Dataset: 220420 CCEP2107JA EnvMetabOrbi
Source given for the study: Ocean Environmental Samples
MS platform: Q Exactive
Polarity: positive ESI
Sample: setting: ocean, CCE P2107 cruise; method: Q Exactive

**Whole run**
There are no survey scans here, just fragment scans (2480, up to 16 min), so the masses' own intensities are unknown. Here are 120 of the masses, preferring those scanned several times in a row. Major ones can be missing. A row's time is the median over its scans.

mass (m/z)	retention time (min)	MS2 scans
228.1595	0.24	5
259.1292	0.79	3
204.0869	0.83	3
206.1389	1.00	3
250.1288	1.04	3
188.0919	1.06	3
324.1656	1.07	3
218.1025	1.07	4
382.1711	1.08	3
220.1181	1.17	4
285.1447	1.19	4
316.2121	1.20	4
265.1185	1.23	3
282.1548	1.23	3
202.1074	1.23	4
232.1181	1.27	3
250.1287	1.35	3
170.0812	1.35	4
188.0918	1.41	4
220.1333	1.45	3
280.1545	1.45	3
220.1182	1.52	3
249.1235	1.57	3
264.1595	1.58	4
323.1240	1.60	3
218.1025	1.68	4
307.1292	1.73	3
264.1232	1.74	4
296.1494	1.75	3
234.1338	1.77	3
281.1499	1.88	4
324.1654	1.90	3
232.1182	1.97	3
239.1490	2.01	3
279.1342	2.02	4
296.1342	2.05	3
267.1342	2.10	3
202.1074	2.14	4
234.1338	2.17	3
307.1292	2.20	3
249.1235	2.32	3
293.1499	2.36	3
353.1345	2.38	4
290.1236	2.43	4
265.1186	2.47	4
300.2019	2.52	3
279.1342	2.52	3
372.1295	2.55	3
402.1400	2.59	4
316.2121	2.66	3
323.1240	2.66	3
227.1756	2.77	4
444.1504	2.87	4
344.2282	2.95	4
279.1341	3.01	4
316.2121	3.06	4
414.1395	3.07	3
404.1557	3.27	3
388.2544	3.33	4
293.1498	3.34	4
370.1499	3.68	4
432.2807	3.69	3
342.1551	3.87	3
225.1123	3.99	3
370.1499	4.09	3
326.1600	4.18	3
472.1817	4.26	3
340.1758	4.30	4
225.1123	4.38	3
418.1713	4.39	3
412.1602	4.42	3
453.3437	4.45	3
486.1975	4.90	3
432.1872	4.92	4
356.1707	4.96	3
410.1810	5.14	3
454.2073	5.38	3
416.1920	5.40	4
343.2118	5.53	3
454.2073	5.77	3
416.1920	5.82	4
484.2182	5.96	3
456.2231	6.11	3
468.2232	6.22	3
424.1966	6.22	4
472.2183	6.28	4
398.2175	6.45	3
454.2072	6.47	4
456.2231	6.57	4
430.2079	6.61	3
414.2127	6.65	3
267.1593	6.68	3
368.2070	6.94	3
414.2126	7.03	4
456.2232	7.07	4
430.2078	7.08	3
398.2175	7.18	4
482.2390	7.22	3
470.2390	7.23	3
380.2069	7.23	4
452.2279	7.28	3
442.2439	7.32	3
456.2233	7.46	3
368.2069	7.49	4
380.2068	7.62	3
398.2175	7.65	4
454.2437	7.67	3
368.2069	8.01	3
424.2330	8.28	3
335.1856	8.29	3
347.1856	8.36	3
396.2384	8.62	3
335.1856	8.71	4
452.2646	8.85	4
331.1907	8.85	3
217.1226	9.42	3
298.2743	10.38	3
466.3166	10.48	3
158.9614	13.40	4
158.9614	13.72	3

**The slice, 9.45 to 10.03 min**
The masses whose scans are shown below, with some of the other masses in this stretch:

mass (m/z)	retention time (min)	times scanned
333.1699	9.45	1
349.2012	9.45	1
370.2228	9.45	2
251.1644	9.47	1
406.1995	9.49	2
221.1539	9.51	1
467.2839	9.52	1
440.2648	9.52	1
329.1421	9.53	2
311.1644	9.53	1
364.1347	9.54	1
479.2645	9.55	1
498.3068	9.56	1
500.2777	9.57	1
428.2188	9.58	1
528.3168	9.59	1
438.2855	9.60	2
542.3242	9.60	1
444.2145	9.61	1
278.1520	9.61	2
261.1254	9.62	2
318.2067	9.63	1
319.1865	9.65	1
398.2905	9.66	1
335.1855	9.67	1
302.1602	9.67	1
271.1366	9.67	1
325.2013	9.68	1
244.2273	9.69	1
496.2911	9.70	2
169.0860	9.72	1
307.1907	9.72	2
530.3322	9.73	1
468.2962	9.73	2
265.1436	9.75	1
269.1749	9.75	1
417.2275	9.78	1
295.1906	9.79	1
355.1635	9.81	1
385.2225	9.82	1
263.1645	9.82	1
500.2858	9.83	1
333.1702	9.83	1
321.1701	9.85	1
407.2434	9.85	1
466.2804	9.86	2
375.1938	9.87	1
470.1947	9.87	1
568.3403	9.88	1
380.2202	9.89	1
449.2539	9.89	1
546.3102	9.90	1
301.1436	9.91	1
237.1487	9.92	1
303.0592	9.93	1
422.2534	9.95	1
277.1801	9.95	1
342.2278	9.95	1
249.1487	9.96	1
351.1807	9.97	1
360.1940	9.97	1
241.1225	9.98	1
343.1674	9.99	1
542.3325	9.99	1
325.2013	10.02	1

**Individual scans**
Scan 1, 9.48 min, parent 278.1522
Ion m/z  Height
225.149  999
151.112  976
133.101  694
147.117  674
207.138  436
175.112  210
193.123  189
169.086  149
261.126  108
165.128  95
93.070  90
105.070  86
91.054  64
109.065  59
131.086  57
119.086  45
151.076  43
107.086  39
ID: Mass differences fit NH3 to 261.126. Low-mass fragments fit 169.086 C9H13O3+, 151.112 C10H15O+, 147.117 C11H15+, 131.086 C10H11+, 109.065 C7H9O+, 105.070 C8H9+, 93.070 C7H9+, 91.054 C7H7+. Tentative formulas, best first: C12H25NO4P+ 0.41. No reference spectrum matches.

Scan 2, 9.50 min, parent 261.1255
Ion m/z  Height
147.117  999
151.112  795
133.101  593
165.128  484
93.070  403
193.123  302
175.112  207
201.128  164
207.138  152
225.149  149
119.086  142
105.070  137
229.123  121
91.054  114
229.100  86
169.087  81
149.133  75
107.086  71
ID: Best ion formula, uncertain: C13H22ClO3+. (p = 0.56).
Assigned peaks: m/z 229.100 C12H18ClO2+ loss of CH4O; m/z 225.149 C13H21O3+ loss of HCl; m/z 207.138 C13H19O2+; m/z 193.123 C12H17O2+; m/z 175.112 C12H15O+; m/z 169.087 C9H13O3+ loss of C4H9Cl; m/z 165.128 C11H17O+ loss of C2H5ClO2; m/z 151.112 C10H15O+ loss of C3H7ClO2; m/z 149.133 C11H17+ loss of C2H5ClO3; m/z 147.117 C11H15+; m/z 119.086 C9H11+; m/z 107.086 C8H11+ loss of C5H11ClO3; m/z 105.070 C8H9+; m/z 93.070 C7H9+ loss of C6H13ClO3; m/z 91.054 C7H7+

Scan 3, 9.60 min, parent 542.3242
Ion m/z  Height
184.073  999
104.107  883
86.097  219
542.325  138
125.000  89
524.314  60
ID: Fragments are those of a lysophosphatidylcholine. Mass fits LPC 20:5, C28H48NO7P, as [M+H]+.
Assigned peaks: m/z 542.325 precursor; m/z 524.314 C28H47NO6P+ loss of H2O; m/z 184.073 C5H15NO4P+; m/z 125.000 C2H6O4P+; m/z 104.107 C5H14NO+; m/z 86.097 C5H12N+

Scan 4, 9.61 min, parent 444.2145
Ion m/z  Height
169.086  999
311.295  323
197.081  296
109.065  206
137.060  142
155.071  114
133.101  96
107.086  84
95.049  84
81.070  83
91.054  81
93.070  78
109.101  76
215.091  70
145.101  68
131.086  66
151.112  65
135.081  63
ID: Low-mass fragments fit 169.086 C9H13O3+, 155.071 C8H11O3+, 151.112 C10H15O+, 137.060 C8H9O2+, 135.081 C9H11O+, 131.086 C10H11+, 109.101 C8H13+, 109.065 C7H9O+, 107.086 C8H11+, 95.049 C6H7O+, 93.070 C7H9+, 91.054 C7H7+, 81.070 C6H9+. Formula: undetermined. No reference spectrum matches.

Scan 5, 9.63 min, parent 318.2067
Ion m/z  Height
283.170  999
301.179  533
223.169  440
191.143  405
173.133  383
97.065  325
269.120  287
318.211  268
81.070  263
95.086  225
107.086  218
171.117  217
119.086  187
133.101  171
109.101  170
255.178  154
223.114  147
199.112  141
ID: C19H28NO3+; most likely C19H24O3 as [M+NH4]+. No structure assigned. (p = 0.93).
Assigned peaks: m/z 283.170 C19H23O2+ loss of H2O + NH3; m/z 223.169 C14H23O2+ loss of C5H5NO; m/z 199.112 C14H15O+ loss of C5H13NO2; m/z 191.143 C13H19O+ loss of C6H9NO2; m/z 173.133 C13H17+ loss of C6H11NO3; m/z 171.117 C13H15+ loss of C6H13NO3; m/z 119.086 C9H11+ loss of C10H17NO3; m/z 109.101 C8H13+; m/z 107.086 C8H11+; m/z 97.065 C6H9O+; m/z 95.086 C7H11+; m/z 81.070 C6H9+

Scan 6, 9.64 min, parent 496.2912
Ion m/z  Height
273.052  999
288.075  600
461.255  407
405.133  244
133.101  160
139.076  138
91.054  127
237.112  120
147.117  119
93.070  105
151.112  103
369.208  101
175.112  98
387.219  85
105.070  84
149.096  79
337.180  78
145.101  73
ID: Best ion formula, uncertain: C26H42NO8+.

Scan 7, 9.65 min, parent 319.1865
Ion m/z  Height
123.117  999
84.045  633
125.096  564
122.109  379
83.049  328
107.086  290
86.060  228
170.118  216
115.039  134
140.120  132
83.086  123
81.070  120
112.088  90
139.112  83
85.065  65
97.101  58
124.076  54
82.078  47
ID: C14H27N2O6+ fits the precursor's mass; [M+H]+ of C14H26N2O6. Structure not assigned.
Assigned peaks: m/z 170.118 C9H16NO2+ loss of C5H11NO4; m/z 139.112 C9H15O+ loss of C5H12N2O5; m/z 125.096 C8H13O+ loss of C6H14N2O5; m/z 124.076 C7H10NO+ loss of C7H17NO5; m/z 123.117 C9H15+ loss of C5H12N2O6; m/z 115.039 C5H7O3+; m/z 107.086 C8H11+; m/z 97.101 C7H13+; m/z 86.060 C4H8NO+; m/z 85.065 C5H9O+; m/z 84.045 C4H6NO+; m/z 83.086 C6H11+; m/z 83.049 C5H7O+; m/z 81.070 C6H9+

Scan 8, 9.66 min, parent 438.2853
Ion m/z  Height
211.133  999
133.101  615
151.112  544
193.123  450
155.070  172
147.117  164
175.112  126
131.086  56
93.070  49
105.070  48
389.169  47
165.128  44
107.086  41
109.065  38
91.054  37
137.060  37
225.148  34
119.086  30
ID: The ion is C24H40NO6+. (p = 1.00).
Assigned peaks: m/z 211.133 C12H19O3+; m/z 193.123 C12H17O2+; m/z 175.112 C12H15O+; m/z 165.128 C11H17O+; m/z 155.070 C8H11O3+; m/z 151.112 C10H15O+; m/z 147.117 C11H15+; m/z 131.086 C10H11+; m/z 107.086 C8H11+; m/z 105.070 C8H9+; m/z 93.070 C7H9+

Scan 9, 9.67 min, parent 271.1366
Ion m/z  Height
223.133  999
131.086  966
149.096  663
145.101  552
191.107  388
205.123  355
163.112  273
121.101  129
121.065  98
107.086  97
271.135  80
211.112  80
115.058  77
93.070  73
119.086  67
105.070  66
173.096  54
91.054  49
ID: Best ion formula, uncertain: C14H23O3S+. (p = 0.75).
Assigned peaks: m/z 271.135 precursor; m/z 223.133 C13H19O3+ loss of CH4S; m/z 205.123 C13H17O2+; m/z 191.107 C12H15O2+; m/z 173.096 C12H13O+; m/z 163.112 C11H15O+ loss of C3H8O2S; m/z 149.096 C10H13O+ loss of C4H10O2S; m/z 131.086 C10H11+; m/z 121.101 C9H13+ loss of C5H10O3S; m/z 121.065 C8H9O+ loss of C6H14O2S; m/z 119.086 C9H11+ loss of C5H12O3S; m/z 115.058 C6H11S+ loss of C8H12O3; m/z 107.086 C8H11+ loss of C6H12O3S; m/z 105.070 C8H9+ loss of C6H14O3S; m/z 93.070 C7H9+ loss of C7H14O3S; m/z 91.054 C7H7+ loss of C7H16O3S

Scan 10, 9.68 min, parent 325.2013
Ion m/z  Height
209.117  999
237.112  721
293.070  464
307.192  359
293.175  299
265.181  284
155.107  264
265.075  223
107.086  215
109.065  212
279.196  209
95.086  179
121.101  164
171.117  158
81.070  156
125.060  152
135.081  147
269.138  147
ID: C18H29O5+; most likely C18H28O5 as [M+H]+. No structure assigned. (p = 0.83).
Assigned peaks: m/z 293.175 C17H25O4+ loss of CH4O; m/z 279.196 C17H27O3+ loss of CH2O2; m/z 269.138 C14H21O5+ loss of C4H8; m/z 265.181 C16H25O3+ loss of C2H4O2; m/z 237.112 C13H17O4+ loss of C5H12O; m/z 209.117 C12H17O3+ loss of C6H12O2; m/z 171.117 C13H15+; m/z 155.107 C9H15O2+ loss of C9H14O3; m/z 135.081 C9H11O+ loss of C9H18O4; m/z 125.060 C7H9O2+; m/z 121.101 C9H13+; m/z 109.065 C7H9O+; m/z 107.086 C8H11+; m/z 95.086 C7H11+; m/z 81.070 C6H9+

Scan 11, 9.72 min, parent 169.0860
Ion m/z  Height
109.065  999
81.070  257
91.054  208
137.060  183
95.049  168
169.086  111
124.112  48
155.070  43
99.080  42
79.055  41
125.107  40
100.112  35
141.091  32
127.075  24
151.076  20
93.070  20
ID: The ion is C9H13O3+. (p = 1.00).
Assigned peaks: m/z 169.086 precursor; m/z 155.070 C8H11O3+ loss of CH2; m/z 137.060 C8H9O2+ loss of CH4O; m/z 109.065 C7H9O+ loss of C2H4O2; m/z 99.080 C6H11O+ loss of C3H2O2; m/z 95.049 C6H7O+ loss of C3H6O2; m/z 91.054 C7H7+ loss of C2H6O3; m/z 81.070 C6H9+ loss of C3H4O3; m/z 79.055 C6H7+ loss of C3H6O3

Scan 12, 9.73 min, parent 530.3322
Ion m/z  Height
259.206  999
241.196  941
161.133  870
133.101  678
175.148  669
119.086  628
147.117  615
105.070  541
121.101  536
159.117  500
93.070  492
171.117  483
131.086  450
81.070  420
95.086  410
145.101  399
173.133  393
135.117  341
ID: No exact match. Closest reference: a known compound, C=C1C(OC2OC(CO)C(O)C(O)C2O)CC2C(C)(C)C(O)CCC2(C)C1CCC(C)=CCO ([M+NH4]+ 502.3374), shifted by +27.9949 (+CO). So [M+NH4]+ of C27H44O9. Treat the relationship as a lead only.
Assigned peaks: m/z 241.196 C18H25+; m/z 175.148 C13H19+; m/z 173.133 C13H17+; m/z 171.117 C13H15+; m/z 161.133 C12H17+; m/z 159.117 C12H15+; m/z 147.117 C11H15+; m/z 135.117 C10H15+; m/z 131.086 C10H11+; m/z 121.101 C9H13+; m/z 119.086 C9H11+; m/z 105.070 C8H9+; m/z 95.086 C7H11+; m/z 93.070 C7H9+; m/z 81.070 C6H9+

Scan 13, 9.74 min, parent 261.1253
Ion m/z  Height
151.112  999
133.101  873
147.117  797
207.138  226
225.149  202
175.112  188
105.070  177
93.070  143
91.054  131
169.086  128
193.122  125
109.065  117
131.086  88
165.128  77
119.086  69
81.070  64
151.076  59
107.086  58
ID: Best ion formula, uncertain: C13H22ClO3+. (p = 0.56).
Assigned peaks: m/z 225.149 C13H21O3+ loss of HCl; m/z 207.138 C13H19O2+; m/z 193.122 C12H17O2+; m/z 175.112 C12H15O+; m/z 169.086 C9H13O3+ loss of C4H9Cl; m/z 165.128 C11H17O+ loss of C2H5ClO2; m/z 151.112 C10H15O+ loss of C3H7ClO2; m/z 147.117 C11H15+; m/z 131.086 C10H11+; m/z 119.086 C9H11+; m/z 109.065 C7H9O+ loss of C6H13ClO2; m/z 107.086 C8H11+ loss of C5H11ClO3; m/z 105.070 C8H9+; m/z 93.070 C7H9+ loss of C6H13ClO3; m/z 91.054 C7H7+; m/z 81.070 C6H9+ loss of C7H13ClO3

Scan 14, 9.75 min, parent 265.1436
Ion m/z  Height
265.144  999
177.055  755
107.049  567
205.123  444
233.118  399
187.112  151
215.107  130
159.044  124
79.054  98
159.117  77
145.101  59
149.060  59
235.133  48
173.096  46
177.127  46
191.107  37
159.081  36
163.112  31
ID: The ion is C15H21O4+. (p = 1.00).
Assigned peaks: m/z 265.144 precursor; m/z 235.133 C14H19O3+ loss of CH2O; m/z 233.118 C14H17O3+ loss of CH4O; m/z 215.107 C14H15O2+; m/z 205.123 C13H17O2+ loss of C2H4O2; m/z 191.107 C12H15O2+ loss of C3H6O2; m/z 187.112 C13H15O+ loss of C2H6O3; m/z 177.127 C12H17O+ loss of C3H4O3; m/z 177.055 C10H9O3+ loss of C5H12O; m/z 173.096 C12H13O+ loss of C3H8O3; m/z 163.112 C11H15O+ loss of C4H6O3; m/z 159.117 C12H15+ loss of C3H6O4; m/z 159.081 C11H11O+ loss of C4H10O3; m/z 149.060 C9H9O2+ loss of C6H12O2; m/z 107.049 C7H7O+ loss of C8H14O3; m/z 79.054 C6H7+ loss of C9H14O4

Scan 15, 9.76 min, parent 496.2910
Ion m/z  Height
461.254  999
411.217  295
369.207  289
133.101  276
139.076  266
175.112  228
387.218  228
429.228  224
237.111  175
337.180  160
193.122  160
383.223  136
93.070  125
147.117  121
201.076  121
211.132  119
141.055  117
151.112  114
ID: C26H42NO8+; most likely C26H38O8 as [M+NH4]+. No structure assigned. (p = 0.99).
Assigned peaks: m/z 461.254 C26H37O7+ loss of H2O + NH3; m/z 429.228 C25H33O6+; m/z 411.217 C25H31O5+; m/z 387.218 C23H31O5+; m/z 383.223 C24H31O4+; m/z 369.207 C23H29O4+; m/z 211.132 C12H19O3+; m/z 201.076 C9H13O5+; m/z 193.122 C12H17O2+; m/z 175.112 C12H15O+; m/z 151.112 C10H15O+; m/z 147.117 C11H15+; m/z 141.055 C7H9O3+; m/z 139.076 C8H11O2+; m/z 93.070 C7H9+

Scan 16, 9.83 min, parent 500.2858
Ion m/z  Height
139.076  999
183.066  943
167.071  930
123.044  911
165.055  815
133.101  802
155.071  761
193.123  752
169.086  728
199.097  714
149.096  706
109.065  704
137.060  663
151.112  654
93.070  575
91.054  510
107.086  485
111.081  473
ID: C25H42NO9+; most likely C25H38O9 as [M+NH4]+. No structure assigned. (p = 0.96).
Assigned peaks: m/z 199.097 C10H15O4+; m/z 193.123 C12H17O2+; m/z 183.066 C9H11O4+; m/z 169.086 C9H13O3+; m/z 167.071 C9H11O3+; m/z 165.055 C9H9O3+; m/z 155.071 C8H11O3+; m/z 151.112 C10H15O+; m/z 149.096 C10H13O+; m/z 139.076 C8H11O2+; m/z 137.060 C8H9O2+; m/z 123.044 C7H7O2+; m/z 111.081 C7H11O+; m/z 109.065 C7H9O+; m/z 107.086 C8H11+; m/z 93.070 C7H9+; m/z 91.054 C7H7+

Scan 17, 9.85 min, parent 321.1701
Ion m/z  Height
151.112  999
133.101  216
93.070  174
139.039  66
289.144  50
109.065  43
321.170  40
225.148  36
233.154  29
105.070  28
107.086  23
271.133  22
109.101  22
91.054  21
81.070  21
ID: The ion is C18H25O5+. (p = 1.00).
Assigned peaks: m/z 321.170 precursor; m/z 289.144 C17H21O4+ loss of CH4O; m/z 151.112 C10H15O+ loss of C8H10O4; m/z 139.039 C7H7O3+ loss of C11H18O2; m/z 109.065 C7H9O+; m/z 93.070 C7H9+

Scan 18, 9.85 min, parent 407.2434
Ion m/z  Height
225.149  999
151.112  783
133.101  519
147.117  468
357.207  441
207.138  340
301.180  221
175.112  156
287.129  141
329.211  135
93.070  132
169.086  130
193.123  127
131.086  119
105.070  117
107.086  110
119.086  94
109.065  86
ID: Best ion formula, uncertain: C23H35O6+. (p = 0.57).
Assigned peaks: m/z 357.207 C22H29O4+; m/z 329.211 C21H29O3+ loss of C2H6O3; m/z 301.180 C19H25O3+ loss of C4H10O3; m/z 225.149 C13H21O3+ loss of C10H14O3; m/z 207.138 C13H19O2+; m/z 193.123 C12H17O2+; m/z 175.112 C12H15O+; m/z 169.086 C9H13O3+; m/z 151.112 C10H15O+; m/z 147.117 C11H15+; m/z 131.086 C10H11+; m/z 119.086 C9H11+; m/z 109.065 C7H9O+; m/z 107.086 C8H11+; m/z 105.070 C8H9+; m/z 93.070 C7H9+
Ranked candidates for C23H34O6 [M+H]+: Tetrahydrocortisone-21-acetate, CC(=O)OCC(=O)C1(O)CCC2C3CCC4CC(O)CCC4(C)C3C(=O)CC21C, p=11%; not listed, p=89%

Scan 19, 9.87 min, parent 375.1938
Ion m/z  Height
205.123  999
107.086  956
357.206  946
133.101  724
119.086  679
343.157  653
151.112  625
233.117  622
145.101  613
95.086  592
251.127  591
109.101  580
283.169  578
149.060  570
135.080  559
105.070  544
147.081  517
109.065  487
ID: Best ion formula, uncertain: C19H32ClO5+. Another ion of the same compound would help confirm this. (p = 0.73).
Assigned peaks: m/z 205.123 C13H17O2+; m/z 151.112 C10H15O+; m/z 149.060 C9H9O2+; m/z 147.081 C10H11O+; m/z 135.080 C9H11O+; m/z 119.086 C9H11+; m/z 109.101 C8H13+; m/z 109.065 C7H9O+; m/z 107.086 C8H11+; m/z 105.070 C8H9+; m/z 95.086 C7H11+

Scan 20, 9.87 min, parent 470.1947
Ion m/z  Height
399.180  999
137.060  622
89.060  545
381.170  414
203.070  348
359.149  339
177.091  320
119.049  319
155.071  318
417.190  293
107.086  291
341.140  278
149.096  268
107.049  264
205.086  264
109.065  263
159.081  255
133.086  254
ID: Low-mass fragments fit 155.071 C8H11O3+, 149.096 C10H13O+, 137.060 C8H9O2+, 109.065 C7H9O+, 107.086 C8H11+, 107.049 C7H7O+, 89.060 C4H9O2+. Possible markers: 89.060 (polyethylene glycol unit). Formula: undetermined. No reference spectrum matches.

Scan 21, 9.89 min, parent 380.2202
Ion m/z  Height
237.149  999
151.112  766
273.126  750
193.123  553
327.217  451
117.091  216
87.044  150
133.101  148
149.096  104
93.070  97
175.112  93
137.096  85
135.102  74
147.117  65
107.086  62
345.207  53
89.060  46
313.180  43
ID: Low-mass fragments fit 151.112 C10H15O+, 149.096 C10H13O+, 147.117 C11H15+, 137.096 C9H13O+, 135.102 C6H15O3+, 117.091 C6H13O2+, 107.086 C8H11+, 93.070 C7H9+, 87.044 C4H7O2+. Formula: undetermined. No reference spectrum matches.

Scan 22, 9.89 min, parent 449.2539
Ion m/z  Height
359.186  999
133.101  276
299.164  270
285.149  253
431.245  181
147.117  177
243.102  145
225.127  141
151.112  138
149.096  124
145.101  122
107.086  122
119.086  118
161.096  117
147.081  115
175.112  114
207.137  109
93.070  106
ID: The ion is C25H37O7+. (p = 0.99).
Assigned peaks: m/z 359.186 C21H27O5+ loss of C4H10O2; m/z 299.164 C19H23O3+ loss of C6H14O4; m/z 285.149 C18H21O3+ loss of C7H16O4; m/z 243.102 C15H15O3+; m/z 225.127 C16H17O+; m/z 207.137 C13H19O2+; m/z 175.112 C12H15O+; m/z 161.096 C11H13O+; m/z 151.112 C10H15O+; m/z 149.096 C10H13O+; m/z 147.117 C11H15+; m/z 147.081 C10H11O+; m/z 119.086 C9H11+; m/z 107.086 C8H11+; m/z 93.070 C7H9+

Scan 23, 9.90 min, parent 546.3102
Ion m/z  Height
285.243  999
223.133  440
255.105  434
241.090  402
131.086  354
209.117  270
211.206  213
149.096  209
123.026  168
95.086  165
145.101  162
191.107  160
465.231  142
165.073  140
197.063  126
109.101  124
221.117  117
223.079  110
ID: C27H48NO8S+; most likely C27H44O8S as [M+NH4]+. No structure assigned. A better scan would help confirm this. (p = 0.89).
Assigned peaks: m/z 465.231 C25H37O6S+; m/z 285.243 C17H33O3+; m/z 255.105 C13H19O3S+; m/z 241.090 C12H17O3S+; m/z 223.133 C13H19O3+; m/z 223.079 C12H15O2S+; m/z 221.117 C13H17O3+; m/z 211.206 C14H27O+; m/z 209.117 C12H17O3+; m/z 197.063 C10H13O2S+; m/z 191.107 C12H15O2+; m/z 165.073 C10H13S+; m/z 149.096 C10H13O+; m/z 131.086 C10H11+; m/z 123.026 C7H7S+; m/z 109.101 C8H13+; m/z 95.086 C7H11+

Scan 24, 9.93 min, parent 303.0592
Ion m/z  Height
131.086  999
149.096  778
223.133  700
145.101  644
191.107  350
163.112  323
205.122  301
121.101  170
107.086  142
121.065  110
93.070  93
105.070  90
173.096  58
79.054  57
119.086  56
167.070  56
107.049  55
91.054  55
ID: C13H20BrO3+; most likely C13H19BrO3 as [M+H]+. No structure assigned. (p = 0.91).
Assigned peaks: m/z 223.133 C13H19O3+ loss of HBr; m/z 205.122 C13H17O2+; m/z 191.107 C12H15O2+; m/z 173.096 C12H13O+; m/z 167.070 C9H11O3+ loss of C4H9Br; m/z 163.112 C11H15O+ loss of C2H5BrO2; m/z 149.096 C10H13O+ loss of C3H7BrO2; m/z 131.086 C10H11+; m/z 121.101 C9H13+ loss of C4H7BrO3; m/z 121.065 C8H9O+ loss of C5H11BrO2; m/z 119.086 C9H11+ loss of C4H9BrO3; m/z 107.086 C8H11+ loss of C5H9BrO3; m/z 107.049 C7H7O+ loss of C6H13BrO2; m/z 105.070 C8H9+ loss of C5H11BrO3; m/z 93.070 C7H9+; m/z 91.054 C7H7+; m/z 79.054 C6H7+

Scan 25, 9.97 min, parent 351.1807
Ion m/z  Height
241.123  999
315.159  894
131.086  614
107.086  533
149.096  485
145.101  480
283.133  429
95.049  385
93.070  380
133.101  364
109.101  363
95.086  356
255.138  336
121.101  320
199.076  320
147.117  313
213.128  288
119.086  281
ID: Best ion formula, uncertain: C19H27O6+. (p = 0.79).
Assigned peaks: m/z 315.159 C19H23O4+ loss of 2 H2O; m/z 283.133 C18H19O3+; m/z 255.138 C17H19O2+; m/z 241.123 C16H17O2+; m/z 213.128 C15H17O+ loss of C4H10O5; m/z 149.096 C10H13O+; m/z 147.117 C11H15+; m/z 131.086 C10H11+; m/z 121.101 C9H13+; m/z 119.086 C9H11+; m/z 109.101 C8H13+; m/z 107.086 C8H11+; m/z 95.086 C7H11+; m/z 95.049 C6H7O+; m/z 93.070 C7H9+

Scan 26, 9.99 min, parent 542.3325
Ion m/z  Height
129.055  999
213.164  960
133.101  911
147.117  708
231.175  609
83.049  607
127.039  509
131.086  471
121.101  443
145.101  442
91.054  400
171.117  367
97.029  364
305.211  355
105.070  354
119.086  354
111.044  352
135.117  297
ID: C28H48NO9+; most likely C28H44O9 as [M+NH4]+. No structure assigned. (p = 0.90).
Assigned peaks: m/z 305.211 C19H29O3+; m/z 231.175 C16H23O+; m/z 213.164 C16H21+; m/z 171.117 C13H15+; m/z 147.117 C11H15+; m/z 135.117 C10H15+; m/z 131.086 C10H11+; m/z 129.055 C6H9O3+; m/z 127.039 C6H7O3+; m/z 121.101 C9H13+; m/z 119.086 C9H11+; m/z 111.044 C6H7O2+; m/z 105.070 C8H9+; m/z 97.029 C5H5O2+; m/z 91.054 C7H7+; m/z 83.049 C5H7O+

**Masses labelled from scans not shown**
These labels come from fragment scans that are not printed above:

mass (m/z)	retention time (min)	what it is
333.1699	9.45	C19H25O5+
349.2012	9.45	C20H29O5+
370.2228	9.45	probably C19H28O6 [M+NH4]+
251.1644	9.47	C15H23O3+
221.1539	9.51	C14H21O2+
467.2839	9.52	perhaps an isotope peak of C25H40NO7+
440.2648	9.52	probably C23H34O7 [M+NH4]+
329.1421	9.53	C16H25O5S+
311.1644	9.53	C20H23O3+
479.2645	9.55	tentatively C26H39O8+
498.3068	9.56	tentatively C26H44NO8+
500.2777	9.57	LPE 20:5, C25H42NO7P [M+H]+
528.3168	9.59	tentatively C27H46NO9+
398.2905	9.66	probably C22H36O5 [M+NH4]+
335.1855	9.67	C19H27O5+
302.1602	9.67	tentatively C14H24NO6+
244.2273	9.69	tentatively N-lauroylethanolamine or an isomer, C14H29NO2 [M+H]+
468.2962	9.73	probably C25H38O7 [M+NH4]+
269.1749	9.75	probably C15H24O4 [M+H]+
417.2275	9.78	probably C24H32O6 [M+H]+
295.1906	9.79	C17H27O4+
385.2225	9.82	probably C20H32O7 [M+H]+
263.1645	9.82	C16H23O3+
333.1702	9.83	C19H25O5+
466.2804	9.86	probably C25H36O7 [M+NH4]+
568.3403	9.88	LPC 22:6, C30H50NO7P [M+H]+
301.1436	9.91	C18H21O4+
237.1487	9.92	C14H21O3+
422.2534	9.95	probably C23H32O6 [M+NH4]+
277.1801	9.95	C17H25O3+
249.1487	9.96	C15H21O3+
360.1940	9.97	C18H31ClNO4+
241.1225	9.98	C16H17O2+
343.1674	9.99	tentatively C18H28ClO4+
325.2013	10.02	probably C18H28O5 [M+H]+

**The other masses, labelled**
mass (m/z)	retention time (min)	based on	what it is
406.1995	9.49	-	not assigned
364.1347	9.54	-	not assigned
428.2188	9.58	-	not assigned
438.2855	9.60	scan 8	C24H40NO6+
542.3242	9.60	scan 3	LPC 20:5, C28H48NO7P [M+H]+
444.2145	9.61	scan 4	not assigned
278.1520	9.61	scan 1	not assigned
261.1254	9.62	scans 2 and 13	tentatively C13H22ClO3+
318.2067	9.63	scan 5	probably C19H24O3 [M+NH4]+
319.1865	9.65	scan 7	probably C14H26N2O6 [M+H]+
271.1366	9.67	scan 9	tentatively C14H23O3S+
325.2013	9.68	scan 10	probably C18H28O5 [M+H]+
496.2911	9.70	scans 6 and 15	probably C26H38O8 [M+NH4]+
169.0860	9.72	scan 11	C9H13O3+
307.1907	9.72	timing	probably [M+H-H2O]+ of the molecule that gives 325.2013 (C18H28O5)
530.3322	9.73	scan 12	probably C27H44O9 [M+NH4]+
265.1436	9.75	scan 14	C15H21O4+
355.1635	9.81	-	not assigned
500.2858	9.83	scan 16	probably C25H38O9 [M+NH4]+
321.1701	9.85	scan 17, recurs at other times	C18H25O5+ (perhaps background, or a peak's tail)
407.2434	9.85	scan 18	tentatively C23H35O6+
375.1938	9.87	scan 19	tentatively C19H32ClO5+
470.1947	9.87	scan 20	not assigned
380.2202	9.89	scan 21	not assigned
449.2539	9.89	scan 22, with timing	probably [M+H]+ of the molecule that gives 466.2804 (C25H36O7)
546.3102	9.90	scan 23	probably C27H44O8S [M+NH4]+
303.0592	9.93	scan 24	probably C13H19BrO3 [M+H]+
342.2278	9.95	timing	probably [M+NH4]+ of the molecule that gives 325.2013 (C18H28O5)
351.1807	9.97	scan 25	tentatively C19H27O6+
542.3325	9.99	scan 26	probably C28H44O9 [M+NH4]+

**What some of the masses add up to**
- At 9.68 min, 2 masses probably come from one molecule, C18H28O5: 325.2013 [M+H]+ and 307.1907 [M+H-H2O]+.
- At 9.86 min, 2 masses probably come from one molecule, C25H36O7: 466.2804 [M+NH4]+ and 449.2539 [M+H]+.
- At 10.02 min, 2 masses probably come from one molecule, C18H28O5: 325.2013 [M+H]+ and 342.2278 [M+NH4]+.